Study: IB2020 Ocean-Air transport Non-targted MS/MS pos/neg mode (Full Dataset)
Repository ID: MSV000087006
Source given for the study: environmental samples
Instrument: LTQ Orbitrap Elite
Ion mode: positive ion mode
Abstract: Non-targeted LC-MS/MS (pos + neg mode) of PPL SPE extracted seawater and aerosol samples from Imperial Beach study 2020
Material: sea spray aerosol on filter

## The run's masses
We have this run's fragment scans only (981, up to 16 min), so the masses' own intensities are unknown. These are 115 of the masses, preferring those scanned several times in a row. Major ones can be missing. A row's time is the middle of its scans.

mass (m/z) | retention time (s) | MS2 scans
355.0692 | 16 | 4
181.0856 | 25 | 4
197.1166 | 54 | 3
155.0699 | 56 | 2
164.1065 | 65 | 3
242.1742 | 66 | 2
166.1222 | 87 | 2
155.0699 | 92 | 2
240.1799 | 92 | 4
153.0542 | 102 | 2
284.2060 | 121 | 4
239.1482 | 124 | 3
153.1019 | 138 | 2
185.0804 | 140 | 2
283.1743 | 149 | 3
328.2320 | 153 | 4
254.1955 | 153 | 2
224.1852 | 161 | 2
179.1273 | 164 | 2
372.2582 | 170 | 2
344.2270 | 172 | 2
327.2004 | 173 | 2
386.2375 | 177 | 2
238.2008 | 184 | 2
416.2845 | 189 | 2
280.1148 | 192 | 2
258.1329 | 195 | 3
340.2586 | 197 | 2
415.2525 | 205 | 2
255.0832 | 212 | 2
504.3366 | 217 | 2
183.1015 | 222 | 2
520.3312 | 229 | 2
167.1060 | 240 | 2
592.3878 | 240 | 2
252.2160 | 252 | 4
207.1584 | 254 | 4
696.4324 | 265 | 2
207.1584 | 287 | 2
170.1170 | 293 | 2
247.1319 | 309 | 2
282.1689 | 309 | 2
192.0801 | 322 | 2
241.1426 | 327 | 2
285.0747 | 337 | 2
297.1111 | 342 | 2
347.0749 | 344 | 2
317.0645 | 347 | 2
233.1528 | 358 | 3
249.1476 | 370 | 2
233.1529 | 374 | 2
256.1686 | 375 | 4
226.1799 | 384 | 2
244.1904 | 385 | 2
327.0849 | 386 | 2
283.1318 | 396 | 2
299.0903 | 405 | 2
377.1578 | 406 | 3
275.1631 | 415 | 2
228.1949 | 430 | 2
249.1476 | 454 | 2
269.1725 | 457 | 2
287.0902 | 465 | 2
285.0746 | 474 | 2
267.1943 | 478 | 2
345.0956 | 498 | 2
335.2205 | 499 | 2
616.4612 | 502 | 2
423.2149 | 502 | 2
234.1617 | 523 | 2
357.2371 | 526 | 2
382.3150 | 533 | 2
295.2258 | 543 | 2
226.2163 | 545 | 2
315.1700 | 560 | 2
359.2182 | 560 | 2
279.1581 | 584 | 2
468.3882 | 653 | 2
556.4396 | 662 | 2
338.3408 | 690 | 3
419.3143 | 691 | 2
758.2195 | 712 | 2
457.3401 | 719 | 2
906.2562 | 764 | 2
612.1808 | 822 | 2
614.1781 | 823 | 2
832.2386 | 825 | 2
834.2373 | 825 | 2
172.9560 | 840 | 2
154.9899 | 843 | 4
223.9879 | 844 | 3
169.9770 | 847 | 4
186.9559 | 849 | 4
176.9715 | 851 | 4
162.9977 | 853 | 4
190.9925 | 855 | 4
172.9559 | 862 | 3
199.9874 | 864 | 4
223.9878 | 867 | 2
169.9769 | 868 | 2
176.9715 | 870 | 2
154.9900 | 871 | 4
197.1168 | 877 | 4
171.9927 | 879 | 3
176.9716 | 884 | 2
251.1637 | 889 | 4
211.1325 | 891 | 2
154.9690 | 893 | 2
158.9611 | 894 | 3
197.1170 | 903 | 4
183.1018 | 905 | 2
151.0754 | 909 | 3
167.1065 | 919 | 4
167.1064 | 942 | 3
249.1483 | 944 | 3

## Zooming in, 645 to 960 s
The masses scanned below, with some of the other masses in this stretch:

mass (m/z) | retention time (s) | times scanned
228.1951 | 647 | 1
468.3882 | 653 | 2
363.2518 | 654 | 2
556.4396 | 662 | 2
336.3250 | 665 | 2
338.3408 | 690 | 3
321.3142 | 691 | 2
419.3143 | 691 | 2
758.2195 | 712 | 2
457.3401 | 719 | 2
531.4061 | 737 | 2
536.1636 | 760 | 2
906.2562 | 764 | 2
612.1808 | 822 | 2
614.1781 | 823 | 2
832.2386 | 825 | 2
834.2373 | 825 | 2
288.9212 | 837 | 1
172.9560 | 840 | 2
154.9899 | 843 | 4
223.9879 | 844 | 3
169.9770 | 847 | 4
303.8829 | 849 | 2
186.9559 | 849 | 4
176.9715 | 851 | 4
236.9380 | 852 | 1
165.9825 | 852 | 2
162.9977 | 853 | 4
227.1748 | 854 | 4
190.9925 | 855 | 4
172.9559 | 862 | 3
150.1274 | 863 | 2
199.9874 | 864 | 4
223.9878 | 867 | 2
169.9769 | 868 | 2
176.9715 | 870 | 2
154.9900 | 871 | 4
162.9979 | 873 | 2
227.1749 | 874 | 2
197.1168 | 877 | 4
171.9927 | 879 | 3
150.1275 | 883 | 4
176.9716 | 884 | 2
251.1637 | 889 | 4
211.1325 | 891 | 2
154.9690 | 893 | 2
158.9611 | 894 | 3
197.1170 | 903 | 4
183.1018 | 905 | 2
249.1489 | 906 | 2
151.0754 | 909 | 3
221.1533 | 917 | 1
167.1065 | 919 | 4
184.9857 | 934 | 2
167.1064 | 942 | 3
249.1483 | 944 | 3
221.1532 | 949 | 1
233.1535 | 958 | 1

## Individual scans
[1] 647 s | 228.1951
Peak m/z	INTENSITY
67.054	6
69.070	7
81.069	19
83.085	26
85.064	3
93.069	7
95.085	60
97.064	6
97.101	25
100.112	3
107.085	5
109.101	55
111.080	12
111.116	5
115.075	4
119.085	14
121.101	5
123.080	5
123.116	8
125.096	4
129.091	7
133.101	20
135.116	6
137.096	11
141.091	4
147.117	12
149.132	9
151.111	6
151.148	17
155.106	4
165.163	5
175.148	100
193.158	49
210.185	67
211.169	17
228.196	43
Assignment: Ion formula C13H26NO2+; adduct and structure open. Class: Fatty Acyls.
Peak formulas, by exact mass: 67.054 = C5H7+; 69.070 = C5H9+; 81.069 = C6H9+; 83.085 = C6H11+; 93.069 = C7H9+; 95.085 = C7H11+; 97.064 = C6H9O+; 97.101 = C7H13+; 107.085 = C8H11+; 109.101 = C8H13+; 111.080 = C7H11O+; 111.116 = C8H15+; 115.075 = C6H11O2+; 119.085 = C9H11+; 121.101 = C9H13+; 123.080 = C8H11O+; 123.116 = C9H15+; 125.096 = C8H13O+; 129.091 = C7H13O2+ (C6H13N lost); 133.101 = C10H13+; 135.116 = C10H15+; 141.091 = C8H13O2+ (C5H13N lost); 147.117 = C11H15+; 149.132 = C11H17+; 151.111 = C10H15O+; 151.148 = C11H19+ (C2H7NO2 lost); 165.163 = C12H21+ (CH5NO2 lost); 175.148 = C13H19+ (2 H2O + NH3 lost); 193.158 = C13H21O+ (H2O + NH3 lost); 210.185 = C13H24NO+ (H2O lost); 211.169 = C13H23O2+ (NH3 lost); 228.196 = precursor

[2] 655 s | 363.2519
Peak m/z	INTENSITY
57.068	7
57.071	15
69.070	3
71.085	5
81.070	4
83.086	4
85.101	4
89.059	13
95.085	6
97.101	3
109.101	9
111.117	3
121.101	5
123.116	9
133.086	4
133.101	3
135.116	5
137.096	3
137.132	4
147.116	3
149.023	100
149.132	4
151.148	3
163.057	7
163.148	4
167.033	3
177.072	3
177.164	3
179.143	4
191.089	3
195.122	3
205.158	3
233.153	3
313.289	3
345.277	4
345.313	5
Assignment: Ion C22H35O4+, likely [M+H]+ of C22H34O4; structure open. Class: Benzene and substituted derivatives.
Chance of each structure for C22H34O4 [M+H]+: Diisoheptyl phthalate, CC(C)CCCCOC(=O)c1ccccc1C(=O)OCCCCC(C)C: 0.20; Diheptyl phthalate, CCCCCCCOC(=O)c1ccccc1C(=O)OCCCCCCC: 0.20; bis(2,4-dimethylpentan-3-yl) benzene-1,2-dicarboxylate, CC(C)C(OC(=O)c1ccccc1C(=O)OC(C(C)C)C(C)C)C(C)C: 0.05; something else: 0.55
Peak formulas, by exact mass: 57.071 = C4H9+; 71.085 = C5H11+; 83.086 = C6H11+; 85.101 = C6H13+; 95.085 = C7H11+; 109.101 = C8H13+; 121.101 = C9H13+; 123.116 = C9H15+; 135.116 = C10H15+; 149.023 = C8H5O3+; 149.132 = C11H17+; 163.148 = C12H19+

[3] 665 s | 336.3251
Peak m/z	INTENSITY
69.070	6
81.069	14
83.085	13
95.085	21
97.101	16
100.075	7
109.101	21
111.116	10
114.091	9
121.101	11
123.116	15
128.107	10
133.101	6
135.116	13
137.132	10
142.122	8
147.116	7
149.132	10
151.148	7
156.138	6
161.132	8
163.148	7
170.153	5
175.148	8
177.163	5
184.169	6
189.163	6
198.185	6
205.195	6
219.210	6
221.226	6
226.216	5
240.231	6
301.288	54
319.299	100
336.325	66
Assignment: Ion formula C22H42NO+; adduct and structure open.
Peak formulas, by exact mass: 69.070 = C5H9+; 81.069 = C6H9+; 83.085 = C6H11+; 95.085 = C7H11+; 97.101 = C7H13+; 100.075 = C5H10NO+; 109.101 = C8H13+; 111.116 = C8H15+; 114.091 = C6H12NO+; 121.101 = C9H13+; 123.116 = C9H15+; 128.107 = C7H14NO+; 133.101 = C10H13+; 135.116 = C10H15+; 137.132 = C10H17+; 142.122 = C8H16NO+; 147.116 = C11H15+; 149.132 = C11H17+; 151.148 = C11H19+; 156.138 = C9H18NO+; 161.132 = C12H17+; 163.148 = C12H19+; 170.153 = C10H20NO+; 175.148 = C13H19+; 177.163 = C13H21+; 184.169 = C11H22NO+; 198.185 = C12H24NO+; 205.195 = C15H25+; 219.210 = C16H27+; 221.226 = C16H29+; 226.216 = C14H28NO+; 240.231 = C15H30NO+ (C7H12 lost); 301.288 = C22H37+ (H2O + NH3 lost); 319.299 = C22H39O+ (NH3 lost); 336.325 = precursor

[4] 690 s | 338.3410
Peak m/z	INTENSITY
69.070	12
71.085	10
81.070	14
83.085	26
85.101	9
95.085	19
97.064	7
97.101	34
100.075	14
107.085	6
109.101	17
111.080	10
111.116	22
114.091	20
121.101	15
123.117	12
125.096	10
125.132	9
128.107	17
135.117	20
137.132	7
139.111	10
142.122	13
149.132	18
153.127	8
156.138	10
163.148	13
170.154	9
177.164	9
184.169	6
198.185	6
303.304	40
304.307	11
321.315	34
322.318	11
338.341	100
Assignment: Lipid FA 22:1 amide (C22H43NO, [M+H]+), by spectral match. (fatty acid amide).
Peak formulas, by exact mass: 69.070 = C5H9+; 71.085 = C5H11+; 81.070 = C6H9+; 83.085 = C6H11+; 85.101 = C6H13+; 95.085 = C7H11+; 97.064 = C6H9O+; 97.101 = C7H13+; 100.075 = C5H10NO+; 107.085 = C8H11+; 109.101 = C8H13+; 111.080 = C7H11O+; 111.116 = C8H15+; 114.091 = C6H12NO+; 121.101 = C9H13+; 123.117 = C9H15+; 125.096 = C8H13O+; 125.132 = C9H17+; 128.107 = C7H14NO+; 135.117 = C10H15+; 137.132 = C10H17+; 139.111 = C9H15O+; 142.122 = C8H16NO+; 149.132 = C11H17+; 153.127 = C10H17O+; 156.138 = C9H18NO+; 163.148 = C12H19+; 170.154 = C10H20NO+; 177.164 = C13H21+; 184.169 = C11H22NO+; 198.185 = C12H24NO+; 303.304 = C22H39+ (H2O + NH3 lost); 321.315 = C22H41O+ (NH3 lost); 338.341 = precursor

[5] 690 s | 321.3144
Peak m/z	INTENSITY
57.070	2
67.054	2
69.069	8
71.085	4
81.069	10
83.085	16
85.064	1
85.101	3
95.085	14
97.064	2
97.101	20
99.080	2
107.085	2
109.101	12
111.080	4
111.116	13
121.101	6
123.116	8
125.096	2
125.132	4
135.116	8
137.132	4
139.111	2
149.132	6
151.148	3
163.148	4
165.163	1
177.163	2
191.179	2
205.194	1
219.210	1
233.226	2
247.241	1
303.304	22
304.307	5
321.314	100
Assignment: Appears at about the same time as scan 4, and together they fit one molecule, C22H43NO, as [M+H]+ there and [M+H-NH3]+ here. So this ion is probably C22H41O+.
Peak formulas, by exact mass: 57.070 = C4H9+; 67.054 = C5H7+; 69.069 = C5H9+; 71.085 = C5H11+; 81.069 = C6H9+; 83.085 = C6H11+; 85.064 = C5H9O+; 85.101 = C6H13+; 95.085 = C7H11+; 97.064 = C6H9O+; 97.101 = C7H13+; 99.080 = C6H11O+; 107.085 = C8H11+; 109.101 = C8H13+; 111.080 = C7H11O+; 111.116 = C8H15+; 121.101 = C9H13+; 123.116 = C9H15+; 125.096 = C8H13O+; 125.132 = C9H17+; 135.116 = C10H15+; 137.132 = C10H17+; 139.111 = C9H15O+; 149.132 = C11H17+; 151.148 = C11H19+; 163.148 = C12H19+; 165.163 = C12H21+; 177.163 = C13H21+; 191.179 = C14H23+; 205.194 = C15H25+; 219.210 = C16H27+; 233.226 = C17H29+ (C5H12O lost); 247.241 = C18H31+ (C4H10O lost); 303.304 = C22H39+ (H2O lost); 321.314 = precursor

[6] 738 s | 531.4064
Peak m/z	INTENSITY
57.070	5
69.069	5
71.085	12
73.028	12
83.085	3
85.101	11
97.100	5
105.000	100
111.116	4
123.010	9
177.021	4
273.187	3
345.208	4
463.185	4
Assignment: C30H58O5S, [M+H]+: CCCCCCCCCCCCOC(=O)CCSCCC(=O)OCCCCCCC(O)CCCCC or an isomer (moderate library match). Chain isomers are possible. Belongs to Carboxylic acids and derivatives.
Peak formulas, by exact mass: 71.085 = C5H11+; 73.028 = C3H5O2+; 83.085 = C6H11+; 85.101 = C6H13+; 97.100 = C7H13+; 105.000 = C3H5O2S+; 111.116 = C8H15+; 123.010 = C3H7O3S+; 177.021 = C6H9O4S+; 273.187 = C15H29O2S+; 345.208 = C18H33O4S+

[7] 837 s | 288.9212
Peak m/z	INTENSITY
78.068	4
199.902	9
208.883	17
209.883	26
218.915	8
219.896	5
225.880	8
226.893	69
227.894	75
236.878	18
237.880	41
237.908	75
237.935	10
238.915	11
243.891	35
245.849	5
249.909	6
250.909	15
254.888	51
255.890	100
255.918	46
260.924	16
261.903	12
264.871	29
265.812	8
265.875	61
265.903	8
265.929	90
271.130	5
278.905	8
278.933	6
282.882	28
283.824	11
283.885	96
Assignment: Likely inorganic or metal-containing ion.

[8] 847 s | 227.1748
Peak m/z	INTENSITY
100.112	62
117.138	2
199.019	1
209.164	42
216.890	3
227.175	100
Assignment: Ion formula C12H23N2O2+; adduct and structure open.
Peak formulas, by exact mass: 100.112 = C6H14N+; 209.164 = C12H21N2O+ (H2O lost); 227.175 = precursor

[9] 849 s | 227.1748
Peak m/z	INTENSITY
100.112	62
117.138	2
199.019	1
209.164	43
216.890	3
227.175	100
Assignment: Ion formula C12H23N2O2+; adduct and structure open.
Peak formulas, by exact mass: 100.112 = C6H14N+; 209.164 = C12H21N2O+ (H2O lost); 227.175 = precursor

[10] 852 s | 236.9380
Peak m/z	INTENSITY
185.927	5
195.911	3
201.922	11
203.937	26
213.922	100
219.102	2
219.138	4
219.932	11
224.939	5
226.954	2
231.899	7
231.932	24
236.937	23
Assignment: Likely inorganic or metal-containing ion.

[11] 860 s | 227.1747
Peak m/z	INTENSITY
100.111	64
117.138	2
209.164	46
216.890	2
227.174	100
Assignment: Ion formula C12H23N2O2+; adduct and structure open.
Peak formulas, by exact mass: 100.111 = C6H14N+; 209.164 = C12H21N2O+ (H2O lost); 227.174 = precursor

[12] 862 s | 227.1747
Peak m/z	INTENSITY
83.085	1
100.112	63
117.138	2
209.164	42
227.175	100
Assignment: Ion formula C12H23N2O2+; adduct and structure open.
Peak formulas, by exact mass: 100.112 = C6H14N+; 209.164 = C12H21N2O+ (H2O lost); 227.175 = precursor

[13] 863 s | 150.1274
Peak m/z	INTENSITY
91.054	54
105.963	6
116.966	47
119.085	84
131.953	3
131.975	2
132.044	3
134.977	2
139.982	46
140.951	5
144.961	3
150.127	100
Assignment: Ion formula C10H16N+; adduct and structure open. Class: Benzene and substituted derivatives.
Peak formulas, by exact mass: 91.054 = C7H7+ (C3H9N lost); 119.085 = C9H11+ (CH5N lost); 150.127 = precursor

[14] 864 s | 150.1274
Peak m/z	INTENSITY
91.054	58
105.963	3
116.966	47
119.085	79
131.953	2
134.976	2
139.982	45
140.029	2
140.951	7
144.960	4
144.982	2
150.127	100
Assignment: Ion formula C10H16N+; adduct and structure open. Class: Benzene and substituted derivatives.
Peak formulas, by exact mass: 91.054 = C7H7+ (C3H9N lost); 119.085 = C9H11+ (CH5N lost); 150.127 = precursor

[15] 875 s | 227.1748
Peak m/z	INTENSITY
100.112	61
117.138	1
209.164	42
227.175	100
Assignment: Ion formula C12H23N2O2+; adduct and structure open.
Peak formulas, by exact mass: 100.112 = C6H14N+; 209.164 = C12H21N2O+ (H2O lost); 227.175 = precursor

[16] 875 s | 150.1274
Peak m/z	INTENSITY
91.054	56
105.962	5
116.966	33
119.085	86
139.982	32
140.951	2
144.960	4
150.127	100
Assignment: Ion formula C10H16N+; adduct and structure open. Class: Benzene and substituted derivatives.
Peak formulas, by exact mass: 91.054 = C7H7+ (C3H9N lost); 119.085 = C9H11+ (CH5N lost); 150.127 = precursor

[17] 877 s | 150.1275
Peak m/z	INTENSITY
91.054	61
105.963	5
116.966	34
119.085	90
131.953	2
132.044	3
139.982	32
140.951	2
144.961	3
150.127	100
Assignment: Ion formula C10H16N+; adduct and structure open. Class: Benzene and substituted derivatives.
Peak formulas, by exact mass: 91.054 = C7H7+ (C3H9N lost); 119.085 = C9H11+ (CH5N lost); 150.127 = precursor

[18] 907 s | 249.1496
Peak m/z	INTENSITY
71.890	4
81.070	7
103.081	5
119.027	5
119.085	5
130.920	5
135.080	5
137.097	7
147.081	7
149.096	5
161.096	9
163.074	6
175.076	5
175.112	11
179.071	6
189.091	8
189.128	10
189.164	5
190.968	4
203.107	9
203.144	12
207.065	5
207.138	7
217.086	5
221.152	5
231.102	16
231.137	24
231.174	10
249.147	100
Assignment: Losses from the precursor: C2H2O to 207.138, CH2O2 to 203.144, C2H6O to 203.107, C2H4O2 to 189.128. Fragments with one fitting formula: 135.080 C9H11O+, 119.085 C9H11+, 81.070 C6H9+.

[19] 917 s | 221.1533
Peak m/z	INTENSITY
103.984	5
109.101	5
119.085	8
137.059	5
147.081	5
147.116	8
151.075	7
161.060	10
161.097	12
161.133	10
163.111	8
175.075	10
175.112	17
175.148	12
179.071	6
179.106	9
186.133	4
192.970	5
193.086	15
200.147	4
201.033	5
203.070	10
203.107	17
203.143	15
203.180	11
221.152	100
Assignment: Ion formula probably C14H21O2+.

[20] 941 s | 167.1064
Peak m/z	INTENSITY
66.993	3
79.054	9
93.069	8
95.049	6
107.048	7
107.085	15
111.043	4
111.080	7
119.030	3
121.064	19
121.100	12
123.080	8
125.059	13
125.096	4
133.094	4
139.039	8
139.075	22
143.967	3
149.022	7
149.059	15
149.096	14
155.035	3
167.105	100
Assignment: Ion C10H15O2+, likely [M+H]+ of C10H14O2; structure open.
Peak formulas, by exact mass: 79.054 = C6H7+ (C4H8O2 lost); 93.069 = C7H9+ (C3H6O2 lost); 95.049 = C6H7O+ (C4H8O lost); 107.048 = C7H7O+ (C3H8O lost); 107.085 = C8H11+ (C2H4O2 lost); 111.043 = C6H7O2+ (C4H8 lost); 111.080 = C7H11O+ (C3H4O lost); 121.064 = C8H9O+ (C2H6O lost); 121.100 = C9H13+ (CH2O2 lost); 123.080 = C8H11O+ (C2H4O lost); 125.059 = C7H9O2+ (C3H6 lost); 125.096 = C8H13O+ (C2H2O lost); 139.075 = C8H11O2+ (C2H4 lost); 149.096 = C10H13O+ (H2O lost); 167.105 = precursor

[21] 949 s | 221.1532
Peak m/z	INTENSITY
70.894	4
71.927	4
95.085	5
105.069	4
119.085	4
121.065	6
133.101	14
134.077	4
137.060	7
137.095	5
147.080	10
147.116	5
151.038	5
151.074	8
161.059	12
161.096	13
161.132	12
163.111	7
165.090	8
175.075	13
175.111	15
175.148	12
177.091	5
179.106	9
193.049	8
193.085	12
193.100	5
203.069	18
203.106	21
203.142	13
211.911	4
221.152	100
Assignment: Ion formula probably C14H21O2+.
Peak formulas, by exact mass: 95.085 = C7H11+; 105.069 = C8H9+; 119.085 = C9H11+; 121.065 = C8H9O+; 133.101 = C10H13+ (C4H8O2 lost); 137.060 = C8H9O2+ (C6H12 lost); 137.095 = C9H13O+ (C5H8O lost); 147.080 = C10H11O+ (C4H10O lost); 147.116 = C11H15+ (C3H6O2 lost); 151.074 = C9H11O2+ (C5H10 lost); 161.096 = C11H13O+ (C3H8O lost); 161.132 = C12H17+ (C2H4O2 lost); 163.111 = C11H15O+ (C3H6O lost); 165.090 = C10H13O2+ (C4H8 lost); 175.111 = C12H15O+ (C2H6O lost); 175.148 = C13H19+ (CH2O2 lost); 177.091 = C11H13O2+ (C3H8 lost); 179.106 = C11H15O2+ (C3H6 lost); 203.142 = C14H19O+ (H2O lost); 221.152 = precursor

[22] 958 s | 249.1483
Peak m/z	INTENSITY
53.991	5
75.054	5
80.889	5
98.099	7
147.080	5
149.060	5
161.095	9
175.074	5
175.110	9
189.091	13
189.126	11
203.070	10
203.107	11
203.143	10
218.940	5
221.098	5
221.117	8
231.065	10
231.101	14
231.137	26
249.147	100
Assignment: Ion formula C15H21O3+; adduct and structure open. A better scan would help confirm this.
Chance of each structure for C15H20O3 [M+H]+: parthenolide, C=C1C(=O)OC2C1CCC(C)=CCCC1(C)OC21: 0.29; something else: 0.71
Peak formulas, by exact mass: 147.080 = C10H11O+; 149.060 = C9H9O2+; 161.095 = C11H13O+ (C4H8O2 lost); 175.074 = C11H11O2+ (C4H10O lost); 175.110 = C12H15O+ (C3H6O2 lost); 189.091 = C12H13O2+ (C3H8O lost); 189.126 = C13H17O+ (C2H4O2 lost); 203.107 = C13H15O2+ (C2H6O lost); 203.143 = C14H19O+ (CH2O2 lost); 221.117 = C13H17O3+ (C2H4 lost); 231.137 = C15H19O2+ (H2O lost); 249.147 = precursor

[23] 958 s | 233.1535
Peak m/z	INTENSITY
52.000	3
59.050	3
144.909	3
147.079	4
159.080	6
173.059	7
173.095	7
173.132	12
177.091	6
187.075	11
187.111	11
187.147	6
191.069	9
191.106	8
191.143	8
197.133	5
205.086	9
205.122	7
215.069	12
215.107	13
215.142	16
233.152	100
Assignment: Ion formula probably C15H21O2+. A better scan would help confirm this.
Peak formulas, by exact mass: 159.080 = C11H11O+ (C4H10O lost); 173.095 = C12H13O+ (C3H8O lost); 173.132 = C13H17+ (C2H4O2 lost); 177.091 = C11H13O2+ (C4H8 lost); 187.111 = C13H15O+ (C2H6O lost); 187.147 = C14H19+ (CH2O2 lost); 191.106 = C12H15O2+ (C3H6 lost); 191.143 = C13H19O+ (C2H2O lost); 197.133 = C15H17+ (2 H2O lost); 205.122 = C13H17O2+ (C2H4 lost); 215.142 = C15H19O+ (H2O lost); 233.152 = precursor

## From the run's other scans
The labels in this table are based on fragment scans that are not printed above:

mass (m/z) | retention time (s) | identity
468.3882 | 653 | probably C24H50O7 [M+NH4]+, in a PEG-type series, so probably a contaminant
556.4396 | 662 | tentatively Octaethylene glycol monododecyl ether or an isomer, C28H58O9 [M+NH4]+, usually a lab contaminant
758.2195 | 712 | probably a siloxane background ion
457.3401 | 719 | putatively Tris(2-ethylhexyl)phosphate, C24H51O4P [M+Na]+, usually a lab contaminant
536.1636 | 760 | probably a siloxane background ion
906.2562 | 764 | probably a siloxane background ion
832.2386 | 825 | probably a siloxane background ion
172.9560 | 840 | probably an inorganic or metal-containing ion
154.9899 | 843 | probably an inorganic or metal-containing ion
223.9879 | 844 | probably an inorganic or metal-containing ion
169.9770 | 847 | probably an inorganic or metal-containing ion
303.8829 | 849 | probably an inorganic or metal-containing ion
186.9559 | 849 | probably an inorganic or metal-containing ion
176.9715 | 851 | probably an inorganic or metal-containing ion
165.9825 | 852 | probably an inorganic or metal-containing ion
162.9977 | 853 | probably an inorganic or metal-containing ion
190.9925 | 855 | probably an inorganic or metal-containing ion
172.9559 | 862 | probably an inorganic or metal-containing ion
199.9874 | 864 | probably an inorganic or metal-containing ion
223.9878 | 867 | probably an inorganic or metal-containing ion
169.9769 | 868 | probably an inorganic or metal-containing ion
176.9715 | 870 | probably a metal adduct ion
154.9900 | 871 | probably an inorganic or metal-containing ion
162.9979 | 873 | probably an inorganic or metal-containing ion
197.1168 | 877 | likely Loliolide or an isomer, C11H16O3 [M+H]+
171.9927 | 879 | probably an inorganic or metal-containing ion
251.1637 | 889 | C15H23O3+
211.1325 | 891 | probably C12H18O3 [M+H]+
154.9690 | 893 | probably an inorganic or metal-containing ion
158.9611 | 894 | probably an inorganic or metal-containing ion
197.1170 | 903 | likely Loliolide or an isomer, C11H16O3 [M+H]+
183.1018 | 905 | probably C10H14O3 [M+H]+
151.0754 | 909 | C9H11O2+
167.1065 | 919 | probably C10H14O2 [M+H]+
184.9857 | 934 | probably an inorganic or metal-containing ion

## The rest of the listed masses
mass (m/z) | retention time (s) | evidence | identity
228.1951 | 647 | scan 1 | C13H26NO2+
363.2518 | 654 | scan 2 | probably C22H34O4 [M+H]+
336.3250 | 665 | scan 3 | C22H42NO+
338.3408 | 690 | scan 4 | putatively FA 22:1 amide, C22H43NO [M+H]+, usually a lab contaminant
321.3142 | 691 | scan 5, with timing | probably [M+H-NH3]+ of the molecule that gives 338.3408 (putatively FA 22:1 amide), usually a lab contaminant
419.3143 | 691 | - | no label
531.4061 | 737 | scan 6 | tentatively CCCCCCCCCCCCOC(=O)CCSCCC(=O)OCCCCCCC(O)CCCCC or an isomer, C30H58O5S [M+H]+, usually a lab contaminant
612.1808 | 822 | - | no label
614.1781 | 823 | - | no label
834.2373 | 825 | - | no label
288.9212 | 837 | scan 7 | probably an inorganic or metal-containing ion
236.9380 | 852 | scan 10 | probably an inorganic or metal-containing ion
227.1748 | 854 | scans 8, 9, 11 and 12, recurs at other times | C12H23N2O2+ (perhaps background, or a peak's tail)
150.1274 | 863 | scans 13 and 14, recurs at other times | C10H16N+ (perhaps background, or a peak's tail)
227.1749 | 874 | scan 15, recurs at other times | C12H23N2O2+ (perhaps background, or a peak's tail)
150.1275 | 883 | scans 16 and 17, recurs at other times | C10H16N+ (perhaps background, or a peak's tail)
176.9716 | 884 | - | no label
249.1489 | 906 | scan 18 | no label
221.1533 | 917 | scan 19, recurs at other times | tentatively C14H21O2+ (perhaps background, or a peak's tail)
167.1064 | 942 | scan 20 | probably C10H14O2 [M+H]+
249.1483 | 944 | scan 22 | probably C15H21O3+
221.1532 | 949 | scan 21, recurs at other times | tentatively C14H21O2+ (perhaps background, or a peak's tail)
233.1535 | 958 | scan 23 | tentatively C15H21O2+

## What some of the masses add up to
- At 690 s, 2 masses probably come from one molecule, putatively FA 22:1 amide (C22H43NO), usually a lab contaminant: 338.3408 [M+H]+ and 321.3142 [M+H-NH3]+.